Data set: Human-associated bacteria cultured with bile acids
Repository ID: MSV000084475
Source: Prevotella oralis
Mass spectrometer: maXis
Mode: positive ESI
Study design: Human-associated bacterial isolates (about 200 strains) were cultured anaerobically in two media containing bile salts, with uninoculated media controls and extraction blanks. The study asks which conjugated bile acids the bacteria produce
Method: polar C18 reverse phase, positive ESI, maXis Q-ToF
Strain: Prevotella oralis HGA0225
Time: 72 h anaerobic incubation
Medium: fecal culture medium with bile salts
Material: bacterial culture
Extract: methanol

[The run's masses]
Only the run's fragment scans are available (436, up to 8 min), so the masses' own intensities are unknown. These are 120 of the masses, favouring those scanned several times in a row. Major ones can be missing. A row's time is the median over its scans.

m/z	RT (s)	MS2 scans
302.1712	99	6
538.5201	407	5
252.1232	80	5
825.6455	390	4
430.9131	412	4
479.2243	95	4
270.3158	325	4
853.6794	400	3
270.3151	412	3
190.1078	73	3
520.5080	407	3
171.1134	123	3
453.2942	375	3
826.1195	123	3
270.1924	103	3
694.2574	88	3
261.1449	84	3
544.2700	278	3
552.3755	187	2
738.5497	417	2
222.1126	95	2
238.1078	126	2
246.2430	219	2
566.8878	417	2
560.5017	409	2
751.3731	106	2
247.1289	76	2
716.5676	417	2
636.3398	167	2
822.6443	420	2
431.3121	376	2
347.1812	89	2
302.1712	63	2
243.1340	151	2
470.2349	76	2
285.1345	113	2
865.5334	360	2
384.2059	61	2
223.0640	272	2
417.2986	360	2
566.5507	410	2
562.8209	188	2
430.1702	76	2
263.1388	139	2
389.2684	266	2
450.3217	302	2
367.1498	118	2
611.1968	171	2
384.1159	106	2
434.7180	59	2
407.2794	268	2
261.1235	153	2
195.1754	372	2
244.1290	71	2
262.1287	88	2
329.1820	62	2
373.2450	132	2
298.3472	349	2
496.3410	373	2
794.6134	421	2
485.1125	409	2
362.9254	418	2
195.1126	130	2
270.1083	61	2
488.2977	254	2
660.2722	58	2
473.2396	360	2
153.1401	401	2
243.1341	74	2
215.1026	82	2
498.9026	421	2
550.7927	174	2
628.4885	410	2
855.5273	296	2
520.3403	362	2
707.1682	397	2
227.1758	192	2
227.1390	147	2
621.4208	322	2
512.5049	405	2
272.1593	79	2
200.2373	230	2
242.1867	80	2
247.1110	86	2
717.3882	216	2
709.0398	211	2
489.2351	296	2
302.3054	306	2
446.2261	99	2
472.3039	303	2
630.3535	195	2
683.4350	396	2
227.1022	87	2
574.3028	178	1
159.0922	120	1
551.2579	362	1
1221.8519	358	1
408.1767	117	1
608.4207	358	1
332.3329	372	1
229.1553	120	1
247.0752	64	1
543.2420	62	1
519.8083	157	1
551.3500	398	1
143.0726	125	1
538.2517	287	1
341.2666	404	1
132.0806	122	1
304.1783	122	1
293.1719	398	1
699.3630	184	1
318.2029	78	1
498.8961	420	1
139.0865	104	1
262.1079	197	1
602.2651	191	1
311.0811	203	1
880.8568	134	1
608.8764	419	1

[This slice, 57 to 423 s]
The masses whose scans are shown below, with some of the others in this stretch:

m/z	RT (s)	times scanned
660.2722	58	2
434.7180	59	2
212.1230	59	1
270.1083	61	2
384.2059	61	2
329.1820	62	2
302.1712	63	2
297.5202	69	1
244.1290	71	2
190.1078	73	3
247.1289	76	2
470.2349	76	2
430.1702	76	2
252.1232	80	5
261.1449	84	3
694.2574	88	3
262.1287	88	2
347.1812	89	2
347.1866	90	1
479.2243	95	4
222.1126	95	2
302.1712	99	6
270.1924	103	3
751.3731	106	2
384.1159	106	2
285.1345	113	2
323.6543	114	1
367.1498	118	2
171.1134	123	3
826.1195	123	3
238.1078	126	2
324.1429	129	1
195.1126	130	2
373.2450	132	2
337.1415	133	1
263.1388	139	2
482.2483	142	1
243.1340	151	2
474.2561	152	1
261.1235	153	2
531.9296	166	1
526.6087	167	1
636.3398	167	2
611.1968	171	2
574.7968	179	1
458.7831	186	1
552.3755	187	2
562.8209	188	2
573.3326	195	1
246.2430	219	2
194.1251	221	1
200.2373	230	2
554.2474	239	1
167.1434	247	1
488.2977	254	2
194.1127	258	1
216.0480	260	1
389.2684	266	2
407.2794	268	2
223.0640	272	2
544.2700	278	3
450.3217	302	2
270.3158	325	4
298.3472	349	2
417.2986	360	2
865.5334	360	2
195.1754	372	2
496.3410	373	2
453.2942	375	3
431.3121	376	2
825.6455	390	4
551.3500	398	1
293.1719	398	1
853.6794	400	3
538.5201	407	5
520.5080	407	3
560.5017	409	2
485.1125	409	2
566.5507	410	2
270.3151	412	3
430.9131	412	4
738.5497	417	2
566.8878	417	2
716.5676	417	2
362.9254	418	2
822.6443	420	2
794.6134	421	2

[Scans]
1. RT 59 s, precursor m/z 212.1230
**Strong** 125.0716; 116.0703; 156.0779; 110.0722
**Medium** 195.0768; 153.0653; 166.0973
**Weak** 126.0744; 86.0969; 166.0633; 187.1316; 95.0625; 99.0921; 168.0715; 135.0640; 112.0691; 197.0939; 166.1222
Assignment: Small ions: 99.0921 C5H11N2+, 86.0969 C5H12N+.

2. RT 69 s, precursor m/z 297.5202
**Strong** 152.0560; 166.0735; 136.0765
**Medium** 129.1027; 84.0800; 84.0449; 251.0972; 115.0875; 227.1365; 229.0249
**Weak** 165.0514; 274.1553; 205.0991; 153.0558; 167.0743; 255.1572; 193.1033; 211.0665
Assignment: Small ions: 84.0800 C5H10N+, 84.0449 C4H6NO+. Often a marker: 84.0800 (lysine or pipecolate immonium); isomers are possible.

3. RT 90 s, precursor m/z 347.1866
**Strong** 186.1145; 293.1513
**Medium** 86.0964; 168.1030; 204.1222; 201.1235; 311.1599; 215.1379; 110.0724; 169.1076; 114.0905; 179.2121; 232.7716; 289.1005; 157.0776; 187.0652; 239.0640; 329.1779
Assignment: Small ions: 169.1076 C7H13N4O+, 86.0964 C5H12N+. Often a marker: 86.0964 (leucine or isoleucine immonium); isomers are possible.

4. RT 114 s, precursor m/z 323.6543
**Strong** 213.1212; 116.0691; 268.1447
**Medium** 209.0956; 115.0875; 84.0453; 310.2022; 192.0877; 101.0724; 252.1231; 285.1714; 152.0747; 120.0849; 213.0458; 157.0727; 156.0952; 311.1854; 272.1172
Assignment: Small ions: 115.0875 C5H11N2O+, 84.0453 C4H6NO+. Often a marker: 84.0453 (glutamate or glutamine fragment); isomers are possible.

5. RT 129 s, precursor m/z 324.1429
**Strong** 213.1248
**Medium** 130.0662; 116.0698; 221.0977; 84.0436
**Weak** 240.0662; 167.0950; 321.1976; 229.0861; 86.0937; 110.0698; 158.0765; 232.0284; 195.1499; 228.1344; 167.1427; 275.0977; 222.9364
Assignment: Small ions: 116.0698 C5H10NO2+, 84.0436 C4H6NO+.

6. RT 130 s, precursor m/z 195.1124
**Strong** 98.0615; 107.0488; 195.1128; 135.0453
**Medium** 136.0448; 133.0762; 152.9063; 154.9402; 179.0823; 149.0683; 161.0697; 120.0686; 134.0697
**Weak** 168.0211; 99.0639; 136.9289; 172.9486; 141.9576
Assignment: Ion formula probably C10H15N2O2+.

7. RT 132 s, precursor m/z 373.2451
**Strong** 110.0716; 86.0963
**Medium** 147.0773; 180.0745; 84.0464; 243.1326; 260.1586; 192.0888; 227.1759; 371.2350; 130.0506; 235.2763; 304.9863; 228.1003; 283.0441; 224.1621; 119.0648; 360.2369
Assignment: Ion formula probably C17H33N4O5+. This scan alone may not settle the call. Confidence 0.77.
Structure candidates for C17H32N4O5 [M+H]+, most likely first:
- Ile-Ile-Gln, CCC(C)C(N)C(=O)NC(C(=O)NC(CCC(N)=O)C(=O)O)C(C)CC (0.17)
- Leu-Ile-Gln, CCC(C)C(NC(=O)C(N)CC(C)C)C(=O)NC(CCC(N)=O)C(=O)O (0.08)
- Leu-Leu-Gln, CC(C)CC(N)C(=O)NC(CC(C)C)C(=O)NC(CCC(N)=O)C(=O)O (0.08)
- Ile-Leu-Gln, CCC(C)C(N)C(=O)NC(CC(C)C)C(=O)NC(CCC(N)=O)C(=O)O (0.05)
- something else (0.62)
Peak assignments:
- 243.1326: C11H19N2O4+
- 228.1003: C11H16O5+•
- 227.1759: C12H23N2O2+
- 224.1621: C11H20N4O+•
- 192.0888: C10H12N2O2+•
- 147.0773: C5H11N2O3+
- 130.0506: C5H8NO3+
- 110.0716: C5H8N3+
- 86.0963: C5H12N+

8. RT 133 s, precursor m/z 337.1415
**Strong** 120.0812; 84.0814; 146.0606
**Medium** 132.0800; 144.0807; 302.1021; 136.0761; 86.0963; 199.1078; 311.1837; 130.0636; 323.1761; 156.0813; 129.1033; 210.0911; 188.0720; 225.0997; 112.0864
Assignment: Ion formula probably C16H21N2O6+. This scan alone may not settle the call. Confidence 0.71.
Peak assignments:
- 302.1021: C16H16NO5+ (loss of H2O + NH3)
- 225.0997: C11H15NO4+•
- 210.0911: C14H12NO+
- 199.1078: C9H15N2O3+
- 156.0813: C11H10N+
- 146.0606: C9H8NO+
- 144.0807: C10H10N+
- 136.0761: C8H10NO+
- 132.0800: C9H10N+
- 120.0812: C8H10N+
- 86.0963: C5H12N+
- 84.0814: C5H10N+

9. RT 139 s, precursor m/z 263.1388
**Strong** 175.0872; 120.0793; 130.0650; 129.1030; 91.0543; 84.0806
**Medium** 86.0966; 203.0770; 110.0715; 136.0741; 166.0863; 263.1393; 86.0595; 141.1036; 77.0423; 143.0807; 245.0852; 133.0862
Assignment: Likely formula C14H18N2O3 ([M+H]+, ion C14H19N2O3+). Confidence 0.82.
Structure candidates for C14H18N2O3 [M+H]+, most likely first:
- Methohexital, C=CCC1(C(C)C#CCC)C(=O)NC(=O)N(C)C1=O (0.11)
- CC(CO)CN1C(=O)NC(=O)C1(C)c1ccccc1 (0.03)
- something else (0.86)
Peak assignments:
- 263.1393: C14H19N2O3+ (precursor)
- 175.0872: C10H11N2O+ (loss of C4H8O2)
- 166.0863: C9H12NO2+ (loss of C5H7NO)
- 143.0807: C6H11N2O2+
- 130.0650: C9H8N+
- 129.1030: C6H13N2O+
- 91.0543: C7H7+
- 86.0966: C5H12N+
- 86.0595: C4H8NO+
- 84.0806: C5H10N+

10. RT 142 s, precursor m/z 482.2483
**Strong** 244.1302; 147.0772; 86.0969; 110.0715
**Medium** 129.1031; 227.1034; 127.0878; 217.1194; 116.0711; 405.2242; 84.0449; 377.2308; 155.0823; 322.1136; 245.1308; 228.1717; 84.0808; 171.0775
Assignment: Small ions: 129.1031 C6H13N2O+, 116.0711 C5H10NO2+, 86.0969 C5H12N+, 84.0808 C5H10N+, 84.0449 C4H6NO+. Often a marker: 86.0969 (leucine or isoleucine immonium); isomers are possible.

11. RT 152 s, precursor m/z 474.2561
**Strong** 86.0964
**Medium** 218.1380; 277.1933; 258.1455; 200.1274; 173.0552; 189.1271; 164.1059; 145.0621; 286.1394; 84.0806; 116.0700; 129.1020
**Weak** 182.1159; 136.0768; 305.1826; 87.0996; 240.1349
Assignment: Small ions: 173.0552 C6H9N2O4+, 116.0700 C5H10NO2+, 86.0964 C5H12N+, 84.0806 C5H10N+. Often a marker: 86.0964 (leucine or isoleucine immonium); isomers are possible.

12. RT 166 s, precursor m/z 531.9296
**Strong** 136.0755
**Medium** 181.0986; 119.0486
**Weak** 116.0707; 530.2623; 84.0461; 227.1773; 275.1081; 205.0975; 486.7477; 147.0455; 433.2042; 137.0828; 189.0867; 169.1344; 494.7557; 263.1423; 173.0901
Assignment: Small ions: 169.1344 C9H17N2O+, 116.0707 C5H10NO2+.

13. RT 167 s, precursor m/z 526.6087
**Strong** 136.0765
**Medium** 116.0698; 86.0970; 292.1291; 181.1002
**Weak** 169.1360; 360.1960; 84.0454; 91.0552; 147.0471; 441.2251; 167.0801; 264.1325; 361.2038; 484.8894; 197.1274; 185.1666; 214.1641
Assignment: Small ions: 136.0765 C8H10NO+, 116.0698 C5H10NO2+, 86.0970 C5H12N+. Often a marker: 136.0765 (tyrosine immonium); isomers are possible.

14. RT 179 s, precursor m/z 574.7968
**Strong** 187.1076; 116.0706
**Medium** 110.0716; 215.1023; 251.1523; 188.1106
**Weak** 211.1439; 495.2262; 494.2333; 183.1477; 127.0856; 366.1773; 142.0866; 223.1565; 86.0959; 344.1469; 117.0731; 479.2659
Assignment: Small ions: 142.0866 C7H12NO2+, 116.0706 C5H10NO2+.

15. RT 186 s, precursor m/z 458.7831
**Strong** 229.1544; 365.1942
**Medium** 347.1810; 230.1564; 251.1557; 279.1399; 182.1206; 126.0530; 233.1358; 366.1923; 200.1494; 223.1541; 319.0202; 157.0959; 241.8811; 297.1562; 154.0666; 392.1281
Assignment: No confident match or formula.

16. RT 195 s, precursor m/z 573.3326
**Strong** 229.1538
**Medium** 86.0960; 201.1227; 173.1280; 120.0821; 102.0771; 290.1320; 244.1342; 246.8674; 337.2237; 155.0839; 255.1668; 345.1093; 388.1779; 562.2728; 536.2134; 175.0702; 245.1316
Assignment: Small ions: 86.0960 C5H12N+. Often a marker: 86.0960 (leucine or isoleucine immonium); isomers are possible.

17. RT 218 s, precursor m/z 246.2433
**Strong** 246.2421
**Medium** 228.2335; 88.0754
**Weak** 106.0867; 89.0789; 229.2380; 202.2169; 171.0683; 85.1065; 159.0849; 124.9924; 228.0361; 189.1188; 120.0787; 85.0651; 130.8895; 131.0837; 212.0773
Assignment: Ion formula probably C14H32NO2+.

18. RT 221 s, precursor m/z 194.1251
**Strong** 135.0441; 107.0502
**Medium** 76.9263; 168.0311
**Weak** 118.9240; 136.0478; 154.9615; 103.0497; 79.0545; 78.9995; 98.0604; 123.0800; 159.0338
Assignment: Small ions: 103.0497 C3H7N2O2+.

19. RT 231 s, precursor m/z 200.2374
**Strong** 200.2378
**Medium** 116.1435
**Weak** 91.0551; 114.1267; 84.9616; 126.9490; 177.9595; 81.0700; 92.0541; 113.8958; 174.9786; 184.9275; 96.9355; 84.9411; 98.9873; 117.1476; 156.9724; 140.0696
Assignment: Ion formula probably C13H30N+.

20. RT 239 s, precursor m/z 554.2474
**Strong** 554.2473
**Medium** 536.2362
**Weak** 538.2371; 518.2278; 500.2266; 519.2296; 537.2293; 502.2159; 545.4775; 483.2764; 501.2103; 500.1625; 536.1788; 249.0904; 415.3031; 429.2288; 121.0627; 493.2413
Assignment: Losses from the precursor: H2O to 536.2362, 2 H2O to 518.2278.

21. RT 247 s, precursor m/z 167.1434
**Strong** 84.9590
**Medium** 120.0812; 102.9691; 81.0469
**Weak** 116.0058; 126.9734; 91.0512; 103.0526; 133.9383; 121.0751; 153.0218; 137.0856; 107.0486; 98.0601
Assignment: No annotation.

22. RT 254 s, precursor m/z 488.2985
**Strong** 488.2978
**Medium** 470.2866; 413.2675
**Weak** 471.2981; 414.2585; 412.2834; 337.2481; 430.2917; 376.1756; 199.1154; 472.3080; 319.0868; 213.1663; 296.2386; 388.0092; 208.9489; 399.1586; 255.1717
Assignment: [M+Na]+ of C26H43NO6; a weak lead is glycocholic acid, CC(CCC(=O)NCC(=O)O)C1CCC2C3C(O)CC4CC(O)CCC4(C)C3CC(O)C12C or something close to it. Confidence 0.63. Class: Steroids and steroid derivatives.
Peak assignments:
- 471.2981: C26H42NNaO5+•
- 470.2866: C26H41NNaO5+ (loss of H2O)
- 430.2917: C24H41NNaO4+ (loss of C2H2O2)
- 337.2481: C22H34NaO+
- 296.2386: C21H30N+
- 255.1717: C16H24NaO+

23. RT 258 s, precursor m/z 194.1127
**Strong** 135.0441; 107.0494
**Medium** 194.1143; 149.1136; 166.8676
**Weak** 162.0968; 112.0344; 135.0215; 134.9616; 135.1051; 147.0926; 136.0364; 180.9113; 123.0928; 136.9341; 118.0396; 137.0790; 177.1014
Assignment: Not annotated.

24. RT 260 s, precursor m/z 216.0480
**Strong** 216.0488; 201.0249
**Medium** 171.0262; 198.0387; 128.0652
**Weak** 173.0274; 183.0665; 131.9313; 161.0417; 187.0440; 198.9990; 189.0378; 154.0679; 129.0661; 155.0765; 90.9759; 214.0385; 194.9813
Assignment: Likely formula C12H9NOS ([M+H]+, ion C12H10NOS+). This scan alone may not settle the call. Confidence 0.77.
Peak assignments:
- 216.0488: C12H10NOS+ (precursor)
- 201.0249: C11H7NOS+•
- 189.0378: C11H9OS+ (loss of HCN)
- 187.0440: C11H9NS+•
- 171.0262: C11H7S+ (loss of CH3NO)
- 161.0417: C10H9S+ (loss of C2HNO)

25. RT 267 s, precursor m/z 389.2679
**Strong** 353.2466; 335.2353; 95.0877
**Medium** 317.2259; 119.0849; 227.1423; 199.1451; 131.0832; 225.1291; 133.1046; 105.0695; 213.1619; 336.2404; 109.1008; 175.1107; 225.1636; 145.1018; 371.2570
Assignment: Likely formula C24H36O4 ([M+H]+, ion C24H37O4+). Confidence 0.78.
Structure candidates, most likely first:
- 3,12-Diketocholanic acid, CC(CCC(=O)O)C1CCC2C3CCC4CC(=O)CCC4(C)C3CC(=O)C12C as [M+H]+ (0.23)
- CC(CCC(=O)O)C1CCC2C3C(O)C(O)C4CC(O)CCC4(C)C3CC(O)C12C as [M+H-2H2O]+ (0.03)
- something else (0.74)
Peak assignments:
- 371.2570: C24H35O3+ (loss of H2O)
- 353.2466: C24H33O2+ (loss of 2 H2O)
- 335.2353: C24H31O+ (loss of 3 H2O)
- 317.2259: C24H29+
- 227.1423: C16H19O+
- 225.1636: C17H21+
- 175.1107: C12H15O+
- 145.1018: C11H13+
- 119.0849: C9H11+
- 109.1008: C8H13+
- 105.0695: C8H9+

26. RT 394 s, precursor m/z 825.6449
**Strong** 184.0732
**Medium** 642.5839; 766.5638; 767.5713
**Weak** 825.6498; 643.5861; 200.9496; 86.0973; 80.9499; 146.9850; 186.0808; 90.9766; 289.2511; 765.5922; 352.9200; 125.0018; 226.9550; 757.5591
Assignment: The ion is C45H91N2NaO7P+. Confidence 0.92.
Peak assignments:
- 825.6498: C45H91N2NaO7P+ (precursor)
- 767.5713: C41H81N2NaO7P+ (loss of C4H10)
- 765.5922: C42H83N2NaO6P+ (loss of C3H8O)
- 642.5839: C42H76NO3+
- 146.9850: C4H4O4P+
- 86.0973: C5H12N+

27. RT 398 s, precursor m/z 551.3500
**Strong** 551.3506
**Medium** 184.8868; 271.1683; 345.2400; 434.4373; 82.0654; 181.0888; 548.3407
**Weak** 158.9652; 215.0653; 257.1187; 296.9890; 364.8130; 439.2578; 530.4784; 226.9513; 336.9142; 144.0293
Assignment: Small ions: 82.0654 C5H8N+.

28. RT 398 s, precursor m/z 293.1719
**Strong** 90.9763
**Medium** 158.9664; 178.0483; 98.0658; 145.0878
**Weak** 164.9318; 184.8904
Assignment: Likely inorganic or metal-containing ion. This scan alone may not settle the call. Confidence 0.78.

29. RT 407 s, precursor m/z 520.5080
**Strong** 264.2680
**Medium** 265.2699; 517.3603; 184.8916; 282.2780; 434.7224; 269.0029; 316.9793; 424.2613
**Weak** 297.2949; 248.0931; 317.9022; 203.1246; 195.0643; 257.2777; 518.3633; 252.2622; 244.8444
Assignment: ceramide; Cer 18:1;O2/16:0; C34H67NO3; [M+H-H2O]+.
Peak assignments:
- 282.2780: C18H36NO+
- 264.2680: C18H34N+

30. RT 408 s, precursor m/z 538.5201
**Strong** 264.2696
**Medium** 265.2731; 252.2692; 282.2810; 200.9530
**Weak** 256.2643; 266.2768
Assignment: ceramide; Cer 18:1;O2/16:0; C34H67NO3; [M+H]+. Double-bond positions are not determined.
Peak assignments:
- 264.2696: C18H34N+
- 256.2643: C16H34NO+
- 252.2692: C17H34N+

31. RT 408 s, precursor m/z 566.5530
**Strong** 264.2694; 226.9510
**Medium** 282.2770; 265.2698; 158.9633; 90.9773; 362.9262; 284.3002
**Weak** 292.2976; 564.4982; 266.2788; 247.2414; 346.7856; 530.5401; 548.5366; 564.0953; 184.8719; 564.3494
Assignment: The fragments point to ceramide: Cer 18:1;O2/18:0, C36H71NO3, [M+H]+. Double-bond positions are not determined.
Peak assignments:
- 264.2694: C18H34N+
- 247.2414: C18H31+

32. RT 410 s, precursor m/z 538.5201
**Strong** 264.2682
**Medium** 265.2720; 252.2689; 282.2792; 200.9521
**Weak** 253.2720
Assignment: The fragments point to ceramide: Cer 18:1;O2/16:0, C34H67NO3, [M+H]+.
Peak assignments:
- 282.2792: C18H36NO+
- 264.2682: C18H34N+
- 252.2689: C17H34N+

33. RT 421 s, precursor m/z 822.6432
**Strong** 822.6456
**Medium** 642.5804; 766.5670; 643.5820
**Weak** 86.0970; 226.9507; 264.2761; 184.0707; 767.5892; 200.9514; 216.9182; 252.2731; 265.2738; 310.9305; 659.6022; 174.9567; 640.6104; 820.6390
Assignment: Probably HexCer 40:1;O3, C46H89NO9, as [M+Na]+. This scan alone may not settle the call. Confidence 0.72.
Peak assignments:
- 642.5804: C40H77NNaO3+
- 86.0970: C5H12N+

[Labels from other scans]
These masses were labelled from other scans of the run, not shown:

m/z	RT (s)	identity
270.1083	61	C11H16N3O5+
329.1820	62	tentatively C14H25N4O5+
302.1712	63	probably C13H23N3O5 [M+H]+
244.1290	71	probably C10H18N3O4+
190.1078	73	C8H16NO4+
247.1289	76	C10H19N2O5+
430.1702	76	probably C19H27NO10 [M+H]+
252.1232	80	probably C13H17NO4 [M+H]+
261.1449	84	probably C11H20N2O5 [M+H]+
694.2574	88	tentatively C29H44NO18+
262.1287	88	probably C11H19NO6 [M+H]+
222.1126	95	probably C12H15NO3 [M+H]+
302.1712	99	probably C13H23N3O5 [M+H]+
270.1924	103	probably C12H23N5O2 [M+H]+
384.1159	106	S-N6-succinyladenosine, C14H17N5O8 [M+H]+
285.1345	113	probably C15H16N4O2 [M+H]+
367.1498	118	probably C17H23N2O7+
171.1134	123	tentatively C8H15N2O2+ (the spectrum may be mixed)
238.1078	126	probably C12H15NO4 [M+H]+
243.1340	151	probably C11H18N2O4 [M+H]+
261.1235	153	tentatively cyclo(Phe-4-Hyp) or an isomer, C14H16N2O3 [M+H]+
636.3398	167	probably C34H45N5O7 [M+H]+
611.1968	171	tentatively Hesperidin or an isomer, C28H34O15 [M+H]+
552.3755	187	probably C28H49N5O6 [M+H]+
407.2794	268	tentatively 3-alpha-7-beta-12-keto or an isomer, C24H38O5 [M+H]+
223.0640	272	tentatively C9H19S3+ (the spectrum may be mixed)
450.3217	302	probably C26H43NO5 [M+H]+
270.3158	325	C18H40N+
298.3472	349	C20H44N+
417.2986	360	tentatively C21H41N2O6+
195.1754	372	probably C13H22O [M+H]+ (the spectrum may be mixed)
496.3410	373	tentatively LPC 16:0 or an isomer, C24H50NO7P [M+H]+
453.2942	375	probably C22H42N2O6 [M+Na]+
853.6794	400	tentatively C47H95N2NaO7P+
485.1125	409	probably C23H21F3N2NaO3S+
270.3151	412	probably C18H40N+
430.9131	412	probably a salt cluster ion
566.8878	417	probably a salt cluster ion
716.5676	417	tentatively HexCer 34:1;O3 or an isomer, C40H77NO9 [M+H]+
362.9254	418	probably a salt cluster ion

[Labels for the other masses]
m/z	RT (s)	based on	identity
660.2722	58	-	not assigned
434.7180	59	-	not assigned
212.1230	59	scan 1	not assigned
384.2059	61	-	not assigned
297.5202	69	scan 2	not assigned
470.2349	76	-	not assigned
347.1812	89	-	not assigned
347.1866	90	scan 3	not assigned
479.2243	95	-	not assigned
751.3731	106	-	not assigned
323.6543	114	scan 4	not assigned
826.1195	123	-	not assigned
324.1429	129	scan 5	not assigned
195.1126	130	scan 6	tentatively C10H15N2O2+
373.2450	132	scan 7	tentatively C17H33N4O5+
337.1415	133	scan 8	tentatively C16H21N2O6+
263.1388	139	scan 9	probably C14H18N2O3 [M+H]+
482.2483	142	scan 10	not assigned
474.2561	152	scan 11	not assigned
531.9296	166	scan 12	not assigned
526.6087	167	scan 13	not assigned
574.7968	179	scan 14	not assigned
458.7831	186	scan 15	not assigned
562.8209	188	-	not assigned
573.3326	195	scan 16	not assigned
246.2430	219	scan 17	tentatively C14H32NO2+
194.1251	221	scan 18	not assigned
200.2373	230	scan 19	tentatively C13H30N+
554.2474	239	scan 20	not assigned
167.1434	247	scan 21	not assigned
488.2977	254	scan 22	tentatively glycocholic acid or an isomer, C26H43NO6 [M+Na]+
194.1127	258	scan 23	not assigned
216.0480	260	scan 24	probably C12H9NOS [M+H]+
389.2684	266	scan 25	probably C24H36O4 [M+H]+
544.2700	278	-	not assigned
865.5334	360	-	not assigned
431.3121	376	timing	probably [M+H]+ of the molecule that gives 453.2942 (C22H42N2O6)
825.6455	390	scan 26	C45H91N2NaO7P+
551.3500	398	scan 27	not assigned
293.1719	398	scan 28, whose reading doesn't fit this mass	not assigned
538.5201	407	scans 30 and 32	Cer 18:1;O2/16:0, C34H67NO3 [M+H]+
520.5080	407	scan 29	Cer 18:1;O2/16:0, C34H67NO3 [M+H-H2O]+
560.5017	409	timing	probably [M+Na]+ of the molecule that gives 538.5201 (Cer 18:1;O2/16:0)
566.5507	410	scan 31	Cer 18:1;O2/18:0, C36H71NO3 [M+H]+
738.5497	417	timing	probably [M+Na]+ of the molecule that gives 716.5676 (tentatively HexCer 34:1;O3 or an isomer)
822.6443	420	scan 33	likely HexCer 40:1;O3, C46H89NO9 [M+Na]+
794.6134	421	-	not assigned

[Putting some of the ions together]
- At 375 s, 2 masses probably come from one molecule, C22H42N2O6: 453.2942 [M+Na]+ and 431.3121 [M+H]+.
- At 407 s, 2 masses probably come from one molecule, Cer 18:1;O2/16:0 (C34H67NO3): 538.5201 [M+H]+ and 560.5017 [M+Na]+.
- At 417 s, 2 masses probably come from one molecule, tentatively HexCer 34:1;O3 or an isomer (C40H77NO9): 716.5676 [M+H]+ and 738.5497 [M+Na]+.